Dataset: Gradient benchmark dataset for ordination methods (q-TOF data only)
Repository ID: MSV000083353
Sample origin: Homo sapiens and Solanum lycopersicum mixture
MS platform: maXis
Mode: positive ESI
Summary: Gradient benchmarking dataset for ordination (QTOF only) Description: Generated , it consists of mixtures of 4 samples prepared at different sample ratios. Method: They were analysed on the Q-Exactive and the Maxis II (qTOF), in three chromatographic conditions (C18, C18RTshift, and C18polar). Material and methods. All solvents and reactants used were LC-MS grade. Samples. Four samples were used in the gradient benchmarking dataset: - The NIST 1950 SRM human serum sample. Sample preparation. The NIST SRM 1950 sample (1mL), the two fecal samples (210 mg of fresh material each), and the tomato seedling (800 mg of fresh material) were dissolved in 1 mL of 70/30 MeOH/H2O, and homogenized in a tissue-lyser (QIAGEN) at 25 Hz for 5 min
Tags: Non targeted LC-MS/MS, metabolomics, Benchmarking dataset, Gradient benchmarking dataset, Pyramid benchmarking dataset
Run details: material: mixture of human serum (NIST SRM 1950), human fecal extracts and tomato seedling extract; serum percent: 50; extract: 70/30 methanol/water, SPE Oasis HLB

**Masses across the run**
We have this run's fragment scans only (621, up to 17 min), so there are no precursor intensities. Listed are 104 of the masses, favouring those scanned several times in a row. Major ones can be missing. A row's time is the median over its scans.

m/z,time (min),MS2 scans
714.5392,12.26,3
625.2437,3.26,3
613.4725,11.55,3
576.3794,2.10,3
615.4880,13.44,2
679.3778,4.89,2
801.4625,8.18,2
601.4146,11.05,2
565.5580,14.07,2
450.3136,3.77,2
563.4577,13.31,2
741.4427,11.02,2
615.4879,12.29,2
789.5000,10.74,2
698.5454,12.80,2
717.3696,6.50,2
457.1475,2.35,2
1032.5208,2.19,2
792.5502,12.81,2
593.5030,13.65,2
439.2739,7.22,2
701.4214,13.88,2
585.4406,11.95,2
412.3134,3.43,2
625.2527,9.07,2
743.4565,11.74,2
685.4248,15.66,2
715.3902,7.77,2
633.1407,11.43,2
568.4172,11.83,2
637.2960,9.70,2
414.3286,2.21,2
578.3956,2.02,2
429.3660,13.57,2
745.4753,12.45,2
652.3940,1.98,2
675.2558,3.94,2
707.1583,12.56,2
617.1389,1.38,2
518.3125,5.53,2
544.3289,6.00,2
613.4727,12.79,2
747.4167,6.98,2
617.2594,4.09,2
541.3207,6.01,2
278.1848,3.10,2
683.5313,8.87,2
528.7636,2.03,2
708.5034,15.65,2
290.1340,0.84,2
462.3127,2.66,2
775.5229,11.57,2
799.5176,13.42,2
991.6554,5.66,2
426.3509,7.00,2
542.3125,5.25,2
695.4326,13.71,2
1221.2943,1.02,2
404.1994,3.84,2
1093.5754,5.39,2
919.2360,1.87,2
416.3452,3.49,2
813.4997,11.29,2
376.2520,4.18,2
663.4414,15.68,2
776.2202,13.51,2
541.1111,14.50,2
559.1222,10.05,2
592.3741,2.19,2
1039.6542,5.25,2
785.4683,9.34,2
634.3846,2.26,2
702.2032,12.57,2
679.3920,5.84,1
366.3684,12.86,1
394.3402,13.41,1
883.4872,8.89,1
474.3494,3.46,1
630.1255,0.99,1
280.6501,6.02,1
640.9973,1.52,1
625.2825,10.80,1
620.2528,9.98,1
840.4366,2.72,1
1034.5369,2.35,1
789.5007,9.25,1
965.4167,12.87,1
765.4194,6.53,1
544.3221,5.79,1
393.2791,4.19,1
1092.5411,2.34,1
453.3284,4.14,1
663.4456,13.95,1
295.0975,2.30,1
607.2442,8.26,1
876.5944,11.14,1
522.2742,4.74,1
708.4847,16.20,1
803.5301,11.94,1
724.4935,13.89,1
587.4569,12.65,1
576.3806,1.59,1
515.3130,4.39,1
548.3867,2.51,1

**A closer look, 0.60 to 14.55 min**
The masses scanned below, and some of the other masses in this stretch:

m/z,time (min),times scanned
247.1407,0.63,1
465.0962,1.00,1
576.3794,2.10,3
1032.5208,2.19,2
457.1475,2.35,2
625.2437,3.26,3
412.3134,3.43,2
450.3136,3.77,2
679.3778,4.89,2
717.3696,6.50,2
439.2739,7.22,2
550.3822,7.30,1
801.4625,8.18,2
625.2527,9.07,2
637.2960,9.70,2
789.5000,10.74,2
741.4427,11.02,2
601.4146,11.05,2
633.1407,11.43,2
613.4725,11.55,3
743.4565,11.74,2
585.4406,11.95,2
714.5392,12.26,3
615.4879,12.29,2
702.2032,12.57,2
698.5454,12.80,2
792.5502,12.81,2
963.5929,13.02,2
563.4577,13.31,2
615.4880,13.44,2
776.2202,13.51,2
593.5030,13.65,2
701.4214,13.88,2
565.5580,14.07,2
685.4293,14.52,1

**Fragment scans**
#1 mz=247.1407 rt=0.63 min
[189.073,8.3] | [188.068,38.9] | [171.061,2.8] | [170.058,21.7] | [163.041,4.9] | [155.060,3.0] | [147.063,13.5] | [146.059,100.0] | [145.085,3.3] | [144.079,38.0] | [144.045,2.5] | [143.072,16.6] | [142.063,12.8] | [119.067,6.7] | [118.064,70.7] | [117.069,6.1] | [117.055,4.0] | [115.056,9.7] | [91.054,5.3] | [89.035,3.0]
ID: The ion is C14H19N2O2+. (p = 1.00). Class: Carboxylic acids and derivatives.
Peaks:
188.068 C11H10NO2+ (C3H9N lost)
170.058 C11H8NO+
146.059 C9H8NO+
144.079 C10H10N+
142.063 C10H8N+
118.064 C8H8N+
117.069 C9H9+
115.056 C9H7+
91.054 C7H7+

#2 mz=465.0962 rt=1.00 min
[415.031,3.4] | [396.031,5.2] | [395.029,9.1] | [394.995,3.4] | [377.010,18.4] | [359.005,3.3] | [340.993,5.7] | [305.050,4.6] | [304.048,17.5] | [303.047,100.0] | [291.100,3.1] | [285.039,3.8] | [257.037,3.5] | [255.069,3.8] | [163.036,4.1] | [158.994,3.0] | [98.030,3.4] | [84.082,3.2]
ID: The ion is C21H21O12+. (p = 0.97). Class: Flavonoids.
Peaks:
377.010 C16H9O11+ (C5H12O lost)
303.047 C15H11O7+

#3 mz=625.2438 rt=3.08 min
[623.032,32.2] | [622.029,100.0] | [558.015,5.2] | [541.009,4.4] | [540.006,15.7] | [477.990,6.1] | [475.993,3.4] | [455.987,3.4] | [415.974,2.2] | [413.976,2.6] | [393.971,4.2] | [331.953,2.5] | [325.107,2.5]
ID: Ion formula probably C30H41O14+. A better scan would help confirm this. Much of the strong signal is not assigned to this ion.

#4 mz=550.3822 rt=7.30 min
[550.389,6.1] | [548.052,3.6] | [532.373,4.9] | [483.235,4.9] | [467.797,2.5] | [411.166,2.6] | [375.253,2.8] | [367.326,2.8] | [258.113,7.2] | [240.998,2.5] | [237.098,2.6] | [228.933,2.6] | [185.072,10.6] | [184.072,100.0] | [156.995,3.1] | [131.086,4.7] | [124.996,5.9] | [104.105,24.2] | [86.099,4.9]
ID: [M+H]+ of LPC 20:1, C28H56NO7P. (p = 0.98).
Peaks:
550.389 C28H57NO7P+ precursor
532.373 C28H55NO6P+ (H2O lost)
184.072 C5H15NO4P+
131.086 C10H11+
104.105 C5H14NO+

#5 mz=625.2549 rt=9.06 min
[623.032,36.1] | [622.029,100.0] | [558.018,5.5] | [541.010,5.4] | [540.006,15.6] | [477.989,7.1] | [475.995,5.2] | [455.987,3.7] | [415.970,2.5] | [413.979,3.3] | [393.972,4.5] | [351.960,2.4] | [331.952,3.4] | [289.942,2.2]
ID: Ion formula probably C36H37N2O8+. Much of the strong signal is not assigned to this ion.

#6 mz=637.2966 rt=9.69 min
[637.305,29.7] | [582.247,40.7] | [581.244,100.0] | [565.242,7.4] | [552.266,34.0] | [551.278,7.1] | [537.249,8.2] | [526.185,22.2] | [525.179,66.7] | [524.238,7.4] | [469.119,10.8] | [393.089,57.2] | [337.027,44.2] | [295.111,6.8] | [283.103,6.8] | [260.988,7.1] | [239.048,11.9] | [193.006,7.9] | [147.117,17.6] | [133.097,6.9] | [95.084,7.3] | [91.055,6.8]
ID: Ion formula probably C33H51O8P2+. (p = 0.58).
Candidates for C33H50O8P2 [M+H]+, with the chance of each:
CC(C)(C)c1ccc(OP2(=O)OCC3(CO2)COP(=O)(Oc2ccc(C(C)(C)C)cc2C(C)(C)C)OC3)c(C(C)(C)C)c1 28%
not listed 72%
Peaks:
637.305 C33H51O8P2+ precursor
581.244 C29H43O8P2+ (C4H8 lost)
565.242 C29H43O7P2+ (C4H8O lost)
537.249 C28H43O6P2+
525.179 C25H35O8P2+
469.119 C21H27O8P2+
393.089 C15H23O8P2+
260.988 C12H7O3P2+
193.006 C9H6O3P+
147.117 C11H15+
95.084 C7H11+
91.055 C7H7+

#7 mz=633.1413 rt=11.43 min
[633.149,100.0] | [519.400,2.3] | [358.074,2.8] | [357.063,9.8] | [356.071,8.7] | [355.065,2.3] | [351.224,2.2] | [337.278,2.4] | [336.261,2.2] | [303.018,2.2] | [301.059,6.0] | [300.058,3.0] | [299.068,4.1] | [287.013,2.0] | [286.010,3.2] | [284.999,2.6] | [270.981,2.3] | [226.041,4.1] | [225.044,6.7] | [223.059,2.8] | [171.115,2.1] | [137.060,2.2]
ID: Likely formula C27H30O16 ([M+Na]+, ion C27H30NaO16+). Another ion of the same compound would help confirm this. (p = 0.70).
Peaks:
633.149 C27H30NaO16+ precursor
137.060 C8H9O2+

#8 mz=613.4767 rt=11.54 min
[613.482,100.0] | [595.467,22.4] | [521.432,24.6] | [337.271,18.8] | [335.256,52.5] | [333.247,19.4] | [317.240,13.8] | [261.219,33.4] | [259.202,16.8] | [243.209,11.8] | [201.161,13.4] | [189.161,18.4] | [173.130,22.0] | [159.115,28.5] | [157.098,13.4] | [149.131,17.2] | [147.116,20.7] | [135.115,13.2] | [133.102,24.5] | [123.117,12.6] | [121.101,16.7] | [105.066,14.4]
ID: Ion formula probably C39H65O5+. (p = 0.56).
Peaks:
613.482 C39H65O5+ precursor
595.467 C39H63O4+ (H2O lost)
521.432 C36H57O2+ (C3H8O3 lost)
337.271 C21H37O3+
335.256 C21H35O3+
261.219 C18H29O+
243.209 C18H27+
201.161 C15H21+
149.131 C11H17+
147.116 C11H15+
135.115 C10H15+
133.102 C10H13+
123.117 C9H15+
121.101 C9H13+

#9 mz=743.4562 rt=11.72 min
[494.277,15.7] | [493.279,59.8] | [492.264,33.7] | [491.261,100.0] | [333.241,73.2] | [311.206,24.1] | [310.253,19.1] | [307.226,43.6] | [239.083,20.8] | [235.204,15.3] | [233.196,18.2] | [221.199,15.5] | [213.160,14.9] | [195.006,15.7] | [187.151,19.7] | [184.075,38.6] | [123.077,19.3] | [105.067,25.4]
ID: Ion formula probably C38H68N2O10P+. A better scan would help confirm this. (p = 0.70).
Peaks:
221.199 C14H25N2+
213.160 C11H21N2O2+
123.077 C3H11N2O3+
105.067 C3H9N2O2+

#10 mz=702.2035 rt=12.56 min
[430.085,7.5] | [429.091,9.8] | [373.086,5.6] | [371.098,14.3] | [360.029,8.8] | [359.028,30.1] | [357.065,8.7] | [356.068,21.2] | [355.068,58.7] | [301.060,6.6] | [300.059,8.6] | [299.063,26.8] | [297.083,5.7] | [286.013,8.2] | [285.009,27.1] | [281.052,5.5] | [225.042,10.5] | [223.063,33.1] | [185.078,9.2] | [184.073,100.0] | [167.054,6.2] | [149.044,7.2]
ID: Likely siloxane background ion. (p = 0.95)

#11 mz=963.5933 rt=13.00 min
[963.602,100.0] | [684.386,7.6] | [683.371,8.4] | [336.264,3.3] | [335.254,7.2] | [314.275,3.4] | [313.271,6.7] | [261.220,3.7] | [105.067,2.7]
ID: Tentatively the lipid PI 44:8 (C53H87O13P, [M+H]+). (p = 0.59).
Peaks:
963.602 C53H88O13P+ precursor
313.271 C19H37O3+
261.220 C18H29O+

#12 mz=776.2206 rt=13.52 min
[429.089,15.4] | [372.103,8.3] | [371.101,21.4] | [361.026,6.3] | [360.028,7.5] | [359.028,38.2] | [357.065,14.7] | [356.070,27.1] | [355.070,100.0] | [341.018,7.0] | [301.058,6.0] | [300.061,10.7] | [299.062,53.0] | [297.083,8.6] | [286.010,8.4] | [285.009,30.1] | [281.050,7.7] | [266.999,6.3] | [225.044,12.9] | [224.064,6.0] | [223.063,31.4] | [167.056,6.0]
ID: Likely siloxane background ion. (p = 0.95)

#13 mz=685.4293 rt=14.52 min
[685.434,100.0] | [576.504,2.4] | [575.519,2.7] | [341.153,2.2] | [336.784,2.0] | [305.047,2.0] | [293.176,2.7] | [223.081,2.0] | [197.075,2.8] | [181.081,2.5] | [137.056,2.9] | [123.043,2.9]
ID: Ion formula probably C42H63NaO4P+. Another ion of the same compound would help confirm this.

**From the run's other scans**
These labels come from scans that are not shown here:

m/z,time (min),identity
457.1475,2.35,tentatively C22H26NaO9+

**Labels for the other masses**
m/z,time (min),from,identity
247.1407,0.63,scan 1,C14H19N2O2+
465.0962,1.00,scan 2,C21H21O12+
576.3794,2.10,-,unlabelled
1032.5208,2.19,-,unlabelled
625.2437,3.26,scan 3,tentatively C30H41O14+ (the spectrum may be mixed)
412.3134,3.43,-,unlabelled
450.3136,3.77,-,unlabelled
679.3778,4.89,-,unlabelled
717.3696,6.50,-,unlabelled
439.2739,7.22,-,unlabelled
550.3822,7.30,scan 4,"LPC 20:1, C28H56NO7P [M+H]+"
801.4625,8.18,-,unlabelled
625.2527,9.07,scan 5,tentatively C36H37N2O8+ (the spectrum may be mixed)
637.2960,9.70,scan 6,tentatively C33H51O8P2+
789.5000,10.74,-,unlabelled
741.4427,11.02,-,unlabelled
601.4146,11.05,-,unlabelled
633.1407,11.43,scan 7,probably C27H30O16 [M+Na]+
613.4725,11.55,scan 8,tentatively C39H65O5+
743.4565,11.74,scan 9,tentatively C38H68N2O10P+
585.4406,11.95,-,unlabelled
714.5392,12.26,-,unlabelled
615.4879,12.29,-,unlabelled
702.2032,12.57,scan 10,probably a siloxane background ion
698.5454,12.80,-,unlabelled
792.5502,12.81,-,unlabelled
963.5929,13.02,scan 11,"tentatively PI 44:8, C53H87O13P [M+H]+"
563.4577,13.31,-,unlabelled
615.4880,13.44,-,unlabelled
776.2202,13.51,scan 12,probably a siloxane background ion
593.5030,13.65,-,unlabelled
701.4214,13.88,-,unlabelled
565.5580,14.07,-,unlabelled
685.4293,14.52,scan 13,tentatively C42H63NaO4P+